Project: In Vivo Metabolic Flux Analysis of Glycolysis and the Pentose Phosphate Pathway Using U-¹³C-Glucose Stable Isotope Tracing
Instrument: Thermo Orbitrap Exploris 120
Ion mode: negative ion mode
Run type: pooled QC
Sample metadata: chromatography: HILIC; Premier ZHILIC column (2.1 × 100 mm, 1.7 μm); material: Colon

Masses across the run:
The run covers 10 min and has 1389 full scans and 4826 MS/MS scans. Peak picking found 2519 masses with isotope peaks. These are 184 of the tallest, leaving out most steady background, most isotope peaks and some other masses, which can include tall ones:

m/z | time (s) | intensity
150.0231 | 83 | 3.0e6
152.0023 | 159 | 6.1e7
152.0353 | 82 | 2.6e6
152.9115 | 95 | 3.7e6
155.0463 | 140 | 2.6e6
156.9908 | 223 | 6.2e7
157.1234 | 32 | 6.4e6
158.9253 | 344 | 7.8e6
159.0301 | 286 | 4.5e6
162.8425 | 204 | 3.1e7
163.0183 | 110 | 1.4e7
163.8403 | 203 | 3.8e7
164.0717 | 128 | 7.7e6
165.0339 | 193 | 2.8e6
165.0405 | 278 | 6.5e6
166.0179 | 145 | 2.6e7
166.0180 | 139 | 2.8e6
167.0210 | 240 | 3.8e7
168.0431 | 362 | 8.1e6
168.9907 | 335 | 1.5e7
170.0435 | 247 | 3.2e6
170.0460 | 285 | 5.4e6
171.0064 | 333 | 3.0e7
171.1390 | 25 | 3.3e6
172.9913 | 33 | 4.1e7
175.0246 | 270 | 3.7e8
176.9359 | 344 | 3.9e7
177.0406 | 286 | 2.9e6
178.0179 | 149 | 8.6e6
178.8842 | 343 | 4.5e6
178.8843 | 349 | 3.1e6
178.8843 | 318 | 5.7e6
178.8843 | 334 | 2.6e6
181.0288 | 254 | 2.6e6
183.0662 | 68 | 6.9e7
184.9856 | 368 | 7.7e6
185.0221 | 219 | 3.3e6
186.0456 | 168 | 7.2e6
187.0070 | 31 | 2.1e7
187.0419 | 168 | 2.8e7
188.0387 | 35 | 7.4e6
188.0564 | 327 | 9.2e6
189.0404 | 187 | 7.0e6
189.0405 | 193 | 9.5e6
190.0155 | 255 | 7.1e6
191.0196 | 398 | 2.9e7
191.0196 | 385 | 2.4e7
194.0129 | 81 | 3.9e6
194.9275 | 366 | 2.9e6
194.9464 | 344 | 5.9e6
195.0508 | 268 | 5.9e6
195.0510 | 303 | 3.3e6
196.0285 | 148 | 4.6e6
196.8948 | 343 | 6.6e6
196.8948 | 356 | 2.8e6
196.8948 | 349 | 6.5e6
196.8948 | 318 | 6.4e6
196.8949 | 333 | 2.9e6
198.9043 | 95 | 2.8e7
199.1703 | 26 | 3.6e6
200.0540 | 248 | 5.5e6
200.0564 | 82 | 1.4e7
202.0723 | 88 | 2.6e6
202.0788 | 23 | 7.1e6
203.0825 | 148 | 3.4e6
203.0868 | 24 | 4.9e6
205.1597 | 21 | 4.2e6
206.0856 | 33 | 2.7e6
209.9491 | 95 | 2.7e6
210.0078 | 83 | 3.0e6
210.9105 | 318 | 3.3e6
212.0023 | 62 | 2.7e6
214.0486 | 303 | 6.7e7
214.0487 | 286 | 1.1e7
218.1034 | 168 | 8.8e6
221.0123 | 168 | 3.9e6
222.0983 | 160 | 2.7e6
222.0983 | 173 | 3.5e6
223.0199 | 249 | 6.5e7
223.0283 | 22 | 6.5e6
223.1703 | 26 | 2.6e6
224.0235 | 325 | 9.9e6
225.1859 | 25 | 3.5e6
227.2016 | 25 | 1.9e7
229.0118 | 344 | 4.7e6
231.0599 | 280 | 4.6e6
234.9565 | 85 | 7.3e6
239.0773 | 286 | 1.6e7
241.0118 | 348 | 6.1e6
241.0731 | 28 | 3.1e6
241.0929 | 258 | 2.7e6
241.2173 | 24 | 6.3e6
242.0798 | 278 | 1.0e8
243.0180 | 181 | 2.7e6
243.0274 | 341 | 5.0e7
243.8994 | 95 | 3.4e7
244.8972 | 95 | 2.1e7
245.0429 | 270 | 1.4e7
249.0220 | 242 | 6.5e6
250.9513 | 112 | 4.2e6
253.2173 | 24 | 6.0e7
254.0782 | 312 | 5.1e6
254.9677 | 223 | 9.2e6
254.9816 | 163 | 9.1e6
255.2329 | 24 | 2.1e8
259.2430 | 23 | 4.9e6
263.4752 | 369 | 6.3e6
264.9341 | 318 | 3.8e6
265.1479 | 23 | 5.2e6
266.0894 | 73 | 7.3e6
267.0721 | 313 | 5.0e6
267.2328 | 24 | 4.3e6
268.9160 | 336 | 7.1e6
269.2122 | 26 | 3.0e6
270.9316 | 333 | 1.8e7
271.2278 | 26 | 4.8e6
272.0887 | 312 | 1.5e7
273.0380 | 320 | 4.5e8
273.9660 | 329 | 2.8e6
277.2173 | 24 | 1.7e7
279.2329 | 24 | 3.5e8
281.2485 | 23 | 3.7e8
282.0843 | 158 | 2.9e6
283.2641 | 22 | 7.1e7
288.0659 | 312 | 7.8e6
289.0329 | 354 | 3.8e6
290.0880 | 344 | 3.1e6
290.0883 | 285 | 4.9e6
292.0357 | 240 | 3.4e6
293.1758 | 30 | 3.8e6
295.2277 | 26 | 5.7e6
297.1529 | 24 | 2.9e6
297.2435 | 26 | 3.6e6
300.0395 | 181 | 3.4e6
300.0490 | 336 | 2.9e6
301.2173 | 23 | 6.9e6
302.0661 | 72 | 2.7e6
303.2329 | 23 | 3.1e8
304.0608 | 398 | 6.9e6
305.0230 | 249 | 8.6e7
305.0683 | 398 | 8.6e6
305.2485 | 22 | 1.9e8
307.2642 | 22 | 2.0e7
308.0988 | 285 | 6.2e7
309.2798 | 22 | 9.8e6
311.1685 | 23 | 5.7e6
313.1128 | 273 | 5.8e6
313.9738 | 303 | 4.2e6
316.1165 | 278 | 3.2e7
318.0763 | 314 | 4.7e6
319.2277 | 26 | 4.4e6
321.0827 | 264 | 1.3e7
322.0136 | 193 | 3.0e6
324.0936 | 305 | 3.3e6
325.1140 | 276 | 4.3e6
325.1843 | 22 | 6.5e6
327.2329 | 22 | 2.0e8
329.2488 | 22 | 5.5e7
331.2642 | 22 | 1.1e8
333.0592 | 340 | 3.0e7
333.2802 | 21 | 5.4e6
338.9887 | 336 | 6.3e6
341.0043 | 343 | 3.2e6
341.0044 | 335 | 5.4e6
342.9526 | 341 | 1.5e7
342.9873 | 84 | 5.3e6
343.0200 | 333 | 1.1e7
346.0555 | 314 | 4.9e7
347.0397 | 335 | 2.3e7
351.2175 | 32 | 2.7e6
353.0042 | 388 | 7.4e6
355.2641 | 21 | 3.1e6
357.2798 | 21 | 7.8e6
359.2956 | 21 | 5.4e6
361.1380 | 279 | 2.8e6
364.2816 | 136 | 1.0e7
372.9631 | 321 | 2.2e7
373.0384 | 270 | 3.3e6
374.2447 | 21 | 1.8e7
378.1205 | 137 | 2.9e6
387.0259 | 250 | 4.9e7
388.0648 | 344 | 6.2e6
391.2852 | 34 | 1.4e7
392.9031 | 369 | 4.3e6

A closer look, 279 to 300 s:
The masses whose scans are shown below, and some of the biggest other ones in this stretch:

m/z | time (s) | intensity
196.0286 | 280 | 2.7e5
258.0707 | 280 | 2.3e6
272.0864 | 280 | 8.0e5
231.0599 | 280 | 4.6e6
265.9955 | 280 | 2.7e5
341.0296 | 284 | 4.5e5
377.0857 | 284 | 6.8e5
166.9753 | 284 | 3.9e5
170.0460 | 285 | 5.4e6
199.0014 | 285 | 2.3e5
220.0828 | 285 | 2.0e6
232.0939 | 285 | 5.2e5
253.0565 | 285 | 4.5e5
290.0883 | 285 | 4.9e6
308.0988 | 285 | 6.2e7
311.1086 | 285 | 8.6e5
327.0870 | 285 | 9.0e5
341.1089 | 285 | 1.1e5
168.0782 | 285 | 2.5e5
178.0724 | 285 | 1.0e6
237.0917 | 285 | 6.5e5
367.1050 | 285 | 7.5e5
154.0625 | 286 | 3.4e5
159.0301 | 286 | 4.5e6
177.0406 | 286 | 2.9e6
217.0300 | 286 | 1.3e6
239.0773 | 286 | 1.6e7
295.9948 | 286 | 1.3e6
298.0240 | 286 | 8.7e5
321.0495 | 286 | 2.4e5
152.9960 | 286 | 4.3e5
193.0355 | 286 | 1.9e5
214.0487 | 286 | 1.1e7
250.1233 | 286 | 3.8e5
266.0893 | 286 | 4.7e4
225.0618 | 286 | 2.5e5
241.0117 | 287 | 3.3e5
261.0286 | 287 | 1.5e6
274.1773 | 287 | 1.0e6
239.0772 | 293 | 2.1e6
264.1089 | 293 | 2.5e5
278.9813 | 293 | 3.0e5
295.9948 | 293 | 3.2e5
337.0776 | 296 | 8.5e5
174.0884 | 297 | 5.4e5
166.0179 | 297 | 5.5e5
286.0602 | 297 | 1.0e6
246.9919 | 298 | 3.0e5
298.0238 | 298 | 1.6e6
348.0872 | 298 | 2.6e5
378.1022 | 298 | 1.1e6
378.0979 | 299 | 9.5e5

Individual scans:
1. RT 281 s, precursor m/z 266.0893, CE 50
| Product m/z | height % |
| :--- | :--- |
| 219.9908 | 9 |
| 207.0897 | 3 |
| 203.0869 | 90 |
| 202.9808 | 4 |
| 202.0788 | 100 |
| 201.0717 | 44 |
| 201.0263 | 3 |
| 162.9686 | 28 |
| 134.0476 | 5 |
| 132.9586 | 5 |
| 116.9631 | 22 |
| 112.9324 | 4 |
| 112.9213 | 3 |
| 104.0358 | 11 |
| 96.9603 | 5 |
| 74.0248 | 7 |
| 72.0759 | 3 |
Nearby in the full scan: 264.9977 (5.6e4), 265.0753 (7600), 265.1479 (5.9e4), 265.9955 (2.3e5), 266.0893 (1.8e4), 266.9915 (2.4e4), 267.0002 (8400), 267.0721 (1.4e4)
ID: Tentative composition C10H12N5O4-. Much of the strong signal is not assigned to this ion. The spectrum may be mixed.

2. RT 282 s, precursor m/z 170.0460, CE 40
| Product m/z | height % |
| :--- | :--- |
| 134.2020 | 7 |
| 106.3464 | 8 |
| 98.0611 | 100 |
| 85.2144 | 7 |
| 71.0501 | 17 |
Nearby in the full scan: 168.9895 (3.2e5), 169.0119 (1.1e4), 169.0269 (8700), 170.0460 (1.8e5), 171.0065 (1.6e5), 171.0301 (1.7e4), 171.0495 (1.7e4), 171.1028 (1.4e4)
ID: Ion C7H8NO4-, likely [M-H]- of C7H9NO4; structure open.
Peak assignments: 71.0501 C4H7O- loss of C3HNO3 | 98.0611 C5H8NO- loss of C2O3

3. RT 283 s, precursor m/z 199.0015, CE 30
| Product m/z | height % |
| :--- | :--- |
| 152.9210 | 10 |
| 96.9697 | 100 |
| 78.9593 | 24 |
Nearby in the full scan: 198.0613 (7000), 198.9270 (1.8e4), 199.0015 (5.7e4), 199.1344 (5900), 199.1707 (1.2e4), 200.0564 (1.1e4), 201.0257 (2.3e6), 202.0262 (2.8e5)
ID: Ion formula C4H8O7P-; adduct and structure open.
Peak assignments: 78.9593 O3P- | 96.9697 H2O4P-

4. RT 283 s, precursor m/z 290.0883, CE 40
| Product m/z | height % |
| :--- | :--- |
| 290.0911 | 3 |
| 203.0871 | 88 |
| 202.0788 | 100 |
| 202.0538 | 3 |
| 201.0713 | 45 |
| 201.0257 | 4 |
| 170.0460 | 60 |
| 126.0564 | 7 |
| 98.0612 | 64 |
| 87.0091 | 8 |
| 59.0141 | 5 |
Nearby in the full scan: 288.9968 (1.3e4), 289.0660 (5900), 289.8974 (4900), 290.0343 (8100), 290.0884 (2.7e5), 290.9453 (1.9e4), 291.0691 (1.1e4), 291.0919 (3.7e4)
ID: Tentative composition C11H16NO8-. Much of the strong signal is not assigned to this ion.

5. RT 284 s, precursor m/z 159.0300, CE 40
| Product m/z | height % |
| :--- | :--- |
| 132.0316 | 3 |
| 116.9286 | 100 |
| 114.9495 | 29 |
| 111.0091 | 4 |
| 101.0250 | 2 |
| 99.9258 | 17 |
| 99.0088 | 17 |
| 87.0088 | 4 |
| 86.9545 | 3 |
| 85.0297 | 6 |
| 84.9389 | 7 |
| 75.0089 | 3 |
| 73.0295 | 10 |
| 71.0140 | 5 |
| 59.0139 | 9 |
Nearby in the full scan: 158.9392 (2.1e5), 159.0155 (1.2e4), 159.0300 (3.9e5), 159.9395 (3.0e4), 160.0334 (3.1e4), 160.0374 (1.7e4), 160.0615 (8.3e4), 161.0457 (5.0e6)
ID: Ion formula C6H7O5-; adduct and structure open. Much of the strong signal is not assigned to this ion.

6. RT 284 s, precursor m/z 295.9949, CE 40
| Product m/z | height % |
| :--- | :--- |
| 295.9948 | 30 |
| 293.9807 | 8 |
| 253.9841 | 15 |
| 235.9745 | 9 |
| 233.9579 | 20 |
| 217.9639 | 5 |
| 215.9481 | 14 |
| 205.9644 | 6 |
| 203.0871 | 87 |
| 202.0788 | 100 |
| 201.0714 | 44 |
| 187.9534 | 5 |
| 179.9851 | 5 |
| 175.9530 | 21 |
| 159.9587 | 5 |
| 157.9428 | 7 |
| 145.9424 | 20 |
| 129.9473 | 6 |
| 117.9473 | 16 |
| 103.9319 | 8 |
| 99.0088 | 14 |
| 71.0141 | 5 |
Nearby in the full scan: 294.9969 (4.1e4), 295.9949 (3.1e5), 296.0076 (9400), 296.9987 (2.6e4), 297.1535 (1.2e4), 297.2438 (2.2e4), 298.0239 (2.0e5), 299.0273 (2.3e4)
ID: Mass differences fit C2H2O to 253.9841. Small ions: 99.0088 C4H3O3-, 71.0141 C3H3O2-.

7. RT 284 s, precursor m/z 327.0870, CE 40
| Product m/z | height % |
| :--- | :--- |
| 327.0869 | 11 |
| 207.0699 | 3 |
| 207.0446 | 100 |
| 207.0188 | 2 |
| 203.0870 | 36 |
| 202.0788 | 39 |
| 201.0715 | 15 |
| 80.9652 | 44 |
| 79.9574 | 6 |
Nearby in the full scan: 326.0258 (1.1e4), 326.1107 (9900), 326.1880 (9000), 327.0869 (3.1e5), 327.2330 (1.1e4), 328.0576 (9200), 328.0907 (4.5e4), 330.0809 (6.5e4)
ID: Tentative formulas, best first: C10H19N2O8S-, score 0.18.

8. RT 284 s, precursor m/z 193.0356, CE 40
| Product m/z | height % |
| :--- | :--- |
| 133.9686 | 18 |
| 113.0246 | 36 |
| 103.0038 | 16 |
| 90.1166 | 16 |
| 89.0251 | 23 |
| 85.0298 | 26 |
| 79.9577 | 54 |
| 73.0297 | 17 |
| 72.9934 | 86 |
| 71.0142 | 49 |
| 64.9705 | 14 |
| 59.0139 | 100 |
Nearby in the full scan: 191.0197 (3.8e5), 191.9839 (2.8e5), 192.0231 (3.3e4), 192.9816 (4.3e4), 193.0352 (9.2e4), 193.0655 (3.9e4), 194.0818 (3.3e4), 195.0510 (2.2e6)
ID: Tentatively 2,3,4,5-tetrahydroxy-6-oxohexanoic acid, O=CC(O)C(O)C(O)C(O)C(=O)O or a related isomer (C6H10O7, [M-H]-).
Peak assignments: 59.0139 C2H3O2- | 71.0142 C3H3O2- | 72.9934 C2HO3- | 73.0297 C3H5O2- | 85.0298 C4H5O2- | 89.0251 C3H5O3- | 103.0038 C3H3O4- loss of C3H6O3 | 113.0246 C5H5O3- loss of CH4O4
Structure candidates for C6H10O7 [M-H]-, most likely first: 2,3,4,5-tetrahydroxy-6-oxohexanoic acid, O=CC(O)C(O)C(O)C(O)C(=O)O, p=0.48 | Glucuronic acid, O=C(O)C1OC(O)C(O)C(O)C1O, p=0.14 | not listed, p=0.38

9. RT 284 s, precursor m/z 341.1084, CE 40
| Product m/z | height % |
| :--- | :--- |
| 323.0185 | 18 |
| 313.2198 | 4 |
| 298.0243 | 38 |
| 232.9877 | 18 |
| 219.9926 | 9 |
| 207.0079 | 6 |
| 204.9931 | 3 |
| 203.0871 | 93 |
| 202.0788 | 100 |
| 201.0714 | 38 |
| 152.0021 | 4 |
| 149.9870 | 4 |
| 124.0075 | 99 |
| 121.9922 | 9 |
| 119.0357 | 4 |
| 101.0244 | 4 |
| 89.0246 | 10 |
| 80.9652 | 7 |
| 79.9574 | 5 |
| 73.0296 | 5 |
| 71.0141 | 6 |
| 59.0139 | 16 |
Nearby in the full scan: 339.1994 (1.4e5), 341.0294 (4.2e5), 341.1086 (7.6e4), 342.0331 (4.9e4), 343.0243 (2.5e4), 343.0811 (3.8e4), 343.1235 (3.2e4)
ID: Small ions: 89.0246 C3H5O3-, 71.0141 C3H3O2-, 59.0139 C2H3O2-. The spectrum may be mixed.

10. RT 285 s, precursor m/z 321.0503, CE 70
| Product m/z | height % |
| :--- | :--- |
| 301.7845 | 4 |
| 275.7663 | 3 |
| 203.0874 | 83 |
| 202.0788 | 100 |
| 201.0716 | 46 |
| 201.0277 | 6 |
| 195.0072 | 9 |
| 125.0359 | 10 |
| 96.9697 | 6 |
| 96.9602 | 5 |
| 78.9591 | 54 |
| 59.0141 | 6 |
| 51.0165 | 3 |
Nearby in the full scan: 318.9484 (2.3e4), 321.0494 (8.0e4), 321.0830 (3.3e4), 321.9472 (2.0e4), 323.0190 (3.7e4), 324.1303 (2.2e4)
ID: Small ions: 125.0359 C5H5N2O2-, 59.0141 C2H3O2-.

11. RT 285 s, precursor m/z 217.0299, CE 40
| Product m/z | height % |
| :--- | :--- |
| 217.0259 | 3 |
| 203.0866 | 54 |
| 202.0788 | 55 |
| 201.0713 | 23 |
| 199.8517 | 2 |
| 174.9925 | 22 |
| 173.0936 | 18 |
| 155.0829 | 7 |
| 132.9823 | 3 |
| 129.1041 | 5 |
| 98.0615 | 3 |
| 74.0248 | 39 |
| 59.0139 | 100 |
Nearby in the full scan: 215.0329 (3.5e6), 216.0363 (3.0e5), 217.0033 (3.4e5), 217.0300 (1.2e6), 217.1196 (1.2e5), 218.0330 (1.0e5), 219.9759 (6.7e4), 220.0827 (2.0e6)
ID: Small ions: 74.0248 C2H4NO2-, 59.0139 C2H3O2-.

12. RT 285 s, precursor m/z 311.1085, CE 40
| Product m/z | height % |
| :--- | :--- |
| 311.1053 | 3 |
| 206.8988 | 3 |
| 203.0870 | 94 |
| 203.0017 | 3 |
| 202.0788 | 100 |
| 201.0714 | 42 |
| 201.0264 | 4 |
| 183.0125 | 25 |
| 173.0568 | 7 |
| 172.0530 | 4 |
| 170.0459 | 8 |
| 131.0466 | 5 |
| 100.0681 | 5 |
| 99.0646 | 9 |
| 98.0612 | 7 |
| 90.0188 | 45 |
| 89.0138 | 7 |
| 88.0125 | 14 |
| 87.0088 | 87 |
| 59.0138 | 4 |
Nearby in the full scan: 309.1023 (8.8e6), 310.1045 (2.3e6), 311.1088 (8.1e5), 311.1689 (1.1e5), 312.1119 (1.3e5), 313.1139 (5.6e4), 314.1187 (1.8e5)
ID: Small ions: 173.0568 C6H9N2O4-, 170.0459 C7H8NO4-, 98.0612 C5H8NO-, 87.0088 C3H3O3-. Tentative formulas, best first: C19H16FO3-, score 0.11.

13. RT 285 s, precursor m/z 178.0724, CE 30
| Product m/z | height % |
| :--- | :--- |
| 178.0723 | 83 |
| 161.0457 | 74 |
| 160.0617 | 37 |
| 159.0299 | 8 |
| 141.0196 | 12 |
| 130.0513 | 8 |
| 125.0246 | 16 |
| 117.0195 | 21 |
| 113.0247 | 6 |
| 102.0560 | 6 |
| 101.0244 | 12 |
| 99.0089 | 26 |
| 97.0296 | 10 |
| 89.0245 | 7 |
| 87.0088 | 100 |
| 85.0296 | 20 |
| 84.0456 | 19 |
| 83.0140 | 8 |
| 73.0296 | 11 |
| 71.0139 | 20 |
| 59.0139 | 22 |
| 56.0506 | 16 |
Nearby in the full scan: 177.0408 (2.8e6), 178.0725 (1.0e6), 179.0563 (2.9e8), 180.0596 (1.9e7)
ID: Mass differences fit NH3 to 161.0457, H2O to 160.0617, C3H9NO2 to 87.0088. Small ions: 161.0457 C6H9O5-, 160.0617 C6H10NO4-, 130.0513 C5H8NO3-, 117.0195 C4H5O4-, 102.0560 C4H8NO2-, 101.0244 C4H5O3-, 89.0245 C3H5O3-, 87.0088 C3H3O3-, 85.0296 C4H5O2-, 84.0456 C4H6NO-, 73.0296 C3H5O2-, 71.0139 C3H3O2-, 59.0139 C2H3O2-, 56.0506 C3H6N-.

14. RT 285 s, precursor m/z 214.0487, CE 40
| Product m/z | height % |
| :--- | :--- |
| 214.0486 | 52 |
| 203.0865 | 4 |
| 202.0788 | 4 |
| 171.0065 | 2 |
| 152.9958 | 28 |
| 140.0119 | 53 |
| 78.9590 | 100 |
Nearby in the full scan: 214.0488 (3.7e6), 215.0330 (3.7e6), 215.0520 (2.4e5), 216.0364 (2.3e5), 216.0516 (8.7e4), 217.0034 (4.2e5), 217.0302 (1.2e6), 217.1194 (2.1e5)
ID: Ion formula C5H13NO6P-; adduct and structure open.
Peak assignments: 78.9590 O3P- | 140.0119 C2H7NO4P- loss of C3H6O2 | 152.9958 C3H6O5P- loss of C2H7NO | 214.0486 precursor

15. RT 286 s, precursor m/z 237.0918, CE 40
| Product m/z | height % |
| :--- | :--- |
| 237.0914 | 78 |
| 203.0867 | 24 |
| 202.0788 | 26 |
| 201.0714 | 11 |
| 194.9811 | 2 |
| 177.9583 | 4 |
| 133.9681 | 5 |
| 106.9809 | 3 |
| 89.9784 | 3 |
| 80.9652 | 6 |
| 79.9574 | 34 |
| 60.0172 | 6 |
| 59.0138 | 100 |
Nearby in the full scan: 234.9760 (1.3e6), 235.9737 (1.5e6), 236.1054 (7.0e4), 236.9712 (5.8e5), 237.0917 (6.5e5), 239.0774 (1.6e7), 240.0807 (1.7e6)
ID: Small ions: 59.0138 C2H3O2-. Tentative formulas, best first: C8H17N2O4S-, score 0.13.

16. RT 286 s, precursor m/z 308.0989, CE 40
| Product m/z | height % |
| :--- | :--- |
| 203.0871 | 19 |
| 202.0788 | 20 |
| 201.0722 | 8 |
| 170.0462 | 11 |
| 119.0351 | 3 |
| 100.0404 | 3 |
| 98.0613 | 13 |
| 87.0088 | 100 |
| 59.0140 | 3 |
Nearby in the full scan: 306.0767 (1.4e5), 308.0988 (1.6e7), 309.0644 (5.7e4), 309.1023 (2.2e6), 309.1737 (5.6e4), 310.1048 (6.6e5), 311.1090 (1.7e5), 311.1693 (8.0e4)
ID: C11H19NO9, seen as [M-H]-. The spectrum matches N-acetylneuraminate, CC(=O)NC1C(O)CC(O)(C(=O)O)OC1C(O)C(O)CO (MSI level 2). The isomer Aceneuramic acid (CC(=O)NC(C(O)CC(=O)C(=O)O)C(O)C(O)C(O)CO) fits about as well.
Peak assignments: 59.0140 C2H3O2- | 87.0088 C3H3O3- | 98.0613 C5H8NO- | 100.0404 C4H6NO2- | 119.0351 C4H7O4- | 170.0462 C7H8NO4-

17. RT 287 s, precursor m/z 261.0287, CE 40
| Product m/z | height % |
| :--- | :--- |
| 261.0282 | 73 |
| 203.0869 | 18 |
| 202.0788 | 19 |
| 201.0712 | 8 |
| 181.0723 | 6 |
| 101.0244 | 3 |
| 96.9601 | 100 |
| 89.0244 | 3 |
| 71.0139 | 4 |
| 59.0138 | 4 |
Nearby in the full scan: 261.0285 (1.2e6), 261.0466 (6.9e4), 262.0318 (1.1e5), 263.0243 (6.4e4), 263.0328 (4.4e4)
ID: Tentative composition C6H13O9S-.
Peak assignments: 59.0138 C2H3O2- | 96.9601 HO4S- | 181.0723 C6H13O6- loss of SO3 | 261.0282 precursor

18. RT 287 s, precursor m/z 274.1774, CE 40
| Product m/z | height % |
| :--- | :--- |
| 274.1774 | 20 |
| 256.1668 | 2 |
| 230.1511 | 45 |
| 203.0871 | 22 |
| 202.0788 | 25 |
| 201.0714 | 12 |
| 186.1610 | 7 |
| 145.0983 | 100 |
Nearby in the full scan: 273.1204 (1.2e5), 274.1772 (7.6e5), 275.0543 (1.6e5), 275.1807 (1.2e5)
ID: Tentative formulas, best first: C12H24N3O4-, score 0.87. If right, neutral C12H25N3O4, [M-H]-. If C12H24N3O4-: fragment formulas: 230.1511 C10H20N3O3-, 186.1610 C9H20N3O-, 145.0983 C6H13N2O2-.

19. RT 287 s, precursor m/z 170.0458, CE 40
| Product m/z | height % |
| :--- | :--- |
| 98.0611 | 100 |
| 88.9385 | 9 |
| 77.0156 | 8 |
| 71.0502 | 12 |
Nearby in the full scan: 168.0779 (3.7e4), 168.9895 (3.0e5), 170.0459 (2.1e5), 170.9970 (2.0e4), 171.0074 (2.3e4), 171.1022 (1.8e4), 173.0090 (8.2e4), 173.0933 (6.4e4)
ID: Comes out with scan 16, which has this ion among its fragments, so it may be a piece formed before the scan. From this scan alone: Ion formula C7H8NO4-; adduct and structure open. May be an in-source fragment.
Peak assignments: 71.0502 C4H7O- loss of C3HNO3 | 98.0611 C5H8NO- loss of C2O3

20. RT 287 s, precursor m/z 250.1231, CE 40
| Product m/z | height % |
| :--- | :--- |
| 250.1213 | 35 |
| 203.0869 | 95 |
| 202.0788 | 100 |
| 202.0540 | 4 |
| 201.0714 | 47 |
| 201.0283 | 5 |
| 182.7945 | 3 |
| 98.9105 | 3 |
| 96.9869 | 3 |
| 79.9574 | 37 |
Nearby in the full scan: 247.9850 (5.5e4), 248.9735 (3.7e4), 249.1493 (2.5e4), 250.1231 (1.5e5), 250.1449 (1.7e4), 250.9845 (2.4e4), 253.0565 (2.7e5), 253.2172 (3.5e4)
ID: Tentative formulas, best first: C17H16NO-, score 0.50. If right, neutral C17H17NO, [M-H]-.

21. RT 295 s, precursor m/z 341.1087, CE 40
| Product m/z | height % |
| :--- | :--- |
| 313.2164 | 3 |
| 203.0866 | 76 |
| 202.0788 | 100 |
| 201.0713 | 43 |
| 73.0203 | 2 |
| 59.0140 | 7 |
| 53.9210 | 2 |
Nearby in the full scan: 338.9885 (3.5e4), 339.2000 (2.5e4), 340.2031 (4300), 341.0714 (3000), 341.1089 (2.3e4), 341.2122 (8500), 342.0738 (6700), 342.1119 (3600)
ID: Small ions: 59.0140 C2H3O2-. Tentative formulas, best first: C17H17N4O2S-, score 0.10.

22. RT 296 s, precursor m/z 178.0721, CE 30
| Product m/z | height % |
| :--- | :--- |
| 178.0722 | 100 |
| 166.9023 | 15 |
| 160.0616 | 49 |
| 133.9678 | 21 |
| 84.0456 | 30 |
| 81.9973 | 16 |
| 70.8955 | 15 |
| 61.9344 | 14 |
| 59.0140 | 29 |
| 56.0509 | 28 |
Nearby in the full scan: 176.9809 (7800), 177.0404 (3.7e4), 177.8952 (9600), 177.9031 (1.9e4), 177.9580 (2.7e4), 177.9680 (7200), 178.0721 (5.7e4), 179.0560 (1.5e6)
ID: Ion C6H12NO5-, likely [M-H]- of C6H13NO5; structure open. The spectrum may be mixed.
Peak assignments: 56.0509 C3H6N- | 59.0140 C2H3O2- | 84.0456 C4H6NO- loss of C2H6O4 | 160.0616 C6H10NO4- loss of H2O | 178.0722 precursor
Structure candidates for C6H13NO5 [M-H]-, most likely first: 2-amino-6,6,6-trihydroxyhexanoic acid, NC(CCCC(O)(O)O)C(=O)O, p=0.12 | Kanosamine, NC(C(O)C=O)C(O)C(O)CO, p=0.07 | Glucosamine, NC1C(O)OC(CO)C(O)C1O, p=0.05 | not listed, p=0.76

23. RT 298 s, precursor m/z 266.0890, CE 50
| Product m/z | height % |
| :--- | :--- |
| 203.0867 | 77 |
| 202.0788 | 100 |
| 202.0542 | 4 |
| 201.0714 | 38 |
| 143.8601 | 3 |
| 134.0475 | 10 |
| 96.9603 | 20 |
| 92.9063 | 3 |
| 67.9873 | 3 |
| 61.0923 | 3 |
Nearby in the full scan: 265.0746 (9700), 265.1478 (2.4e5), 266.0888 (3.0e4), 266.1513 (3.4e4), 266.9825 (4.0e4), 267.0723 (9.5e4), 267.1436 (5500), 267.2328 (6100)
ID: Tentative composition C10H12N5O4-. Much of the strong signal is not assigned to this ion. The spectrum may be mixed.

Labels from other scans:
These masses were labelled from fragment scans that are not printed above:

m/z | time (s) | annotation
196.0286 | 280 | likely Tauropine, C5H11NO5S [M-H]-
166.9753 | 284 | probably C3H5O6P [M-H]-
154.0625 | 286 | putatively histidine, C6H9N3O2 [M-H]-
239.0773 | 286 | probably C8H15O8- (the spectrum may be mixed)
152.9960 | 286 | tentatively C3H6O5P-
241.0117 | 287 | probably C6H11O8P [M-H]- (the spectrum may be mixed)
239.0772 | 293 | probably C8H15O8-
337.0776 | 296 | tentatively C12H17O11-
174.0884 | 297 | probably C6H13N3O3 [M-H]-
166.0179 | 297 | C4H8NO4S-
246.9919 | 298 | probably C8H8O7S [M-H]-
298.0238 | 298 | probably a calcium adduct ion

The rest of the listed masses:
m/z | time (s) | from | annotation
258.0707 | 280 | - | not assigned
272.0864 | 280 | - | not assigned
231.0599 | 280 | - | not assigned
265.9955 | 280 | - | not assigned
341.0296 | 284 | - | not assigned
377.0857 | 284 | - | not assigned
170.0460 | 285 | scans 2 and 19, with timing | C7H8NO4-, probably an in-source fragment of the molecule that gives 308.0988 (putatively N-acetylneuraminate or an isomer)
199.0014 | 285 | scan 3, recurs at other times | C4H8O7P- (perhaps background, or a peak's tail)
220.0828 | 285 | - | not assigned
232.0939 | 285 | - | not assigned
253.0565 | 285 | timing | probably [M+CH3COO]- of the molecule that gives 193.0355 (tentatively 2,3,4,5-tetrahydroxy-6-oxohexanoic acid or an isomer)
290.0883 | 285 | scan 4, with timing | probably [M-H-H2O]- of the molecule that gives 308.0988 (putatively N-acetylneuraminate or an isomer)
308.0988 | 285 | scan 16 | putatively N-acetylneuraminate or an isomer, C11H19NO9 [M-H]-
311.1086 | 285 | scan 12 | not assigned
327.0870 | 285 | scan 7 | not assigned
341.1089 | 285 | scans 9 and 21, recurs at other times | not assigned (perhaps background, or a peak's tail)
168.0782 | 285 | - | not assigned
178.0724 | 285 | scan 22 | probably C6H13NO5 [M-H]- (the spectrum may be mixed)
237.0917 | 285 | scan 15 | not assigned
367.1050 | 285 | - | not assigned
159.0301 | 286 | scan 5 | probably C6H7O5- (the spectrum may be mixed)
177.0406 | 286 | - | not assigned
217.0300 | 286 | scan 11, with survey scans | probably an isotope peak of 215.0329
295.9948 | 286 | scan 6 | not assigned
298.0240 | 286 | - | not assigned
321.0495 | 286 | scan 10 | not assigned
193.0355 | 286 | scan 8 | tentatively 2,3,4,5-tetrahydroxy-6-oxohexanoic acid or an isomer, C6H10O7 [M-H]-
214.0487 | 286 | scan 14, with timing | C5H13NO6P-, though it may just be [M+Cl]- of the molecule that gives 178.0724 (C6H13NO5)
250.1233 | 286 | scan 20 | not assigned
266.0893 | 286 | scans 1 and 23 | tentatively C10H12N5O4- (the spectrum may be mixed)
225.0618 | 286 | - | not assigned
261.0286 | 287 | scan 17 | tentatively C6H13O9S-
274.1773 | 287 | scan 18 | not assigned
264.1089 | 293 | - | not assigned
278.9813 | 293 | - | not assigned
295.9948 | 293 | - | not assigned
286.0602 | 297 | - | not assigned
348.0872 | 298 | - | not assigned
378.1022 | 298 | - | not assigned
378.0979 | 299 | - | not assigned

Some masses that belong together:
- At 285 s, 3 masses probably come from one molecule, putatively N-acetylneuraminate or an isomer (C11H19NO9): 308.0988 [M-H]-, 290.0883 [M-H-H2O]- and 170.0460 fragment.
- At 286 s, 2 masses probably come from one molecule, tentatively 2,3,4,5-tetrahydroxy-6-oxohexanoic acid or an isomer (C6H10O7): 193.0355 [M-H]- and 253.0565 [M+CH3COO]-.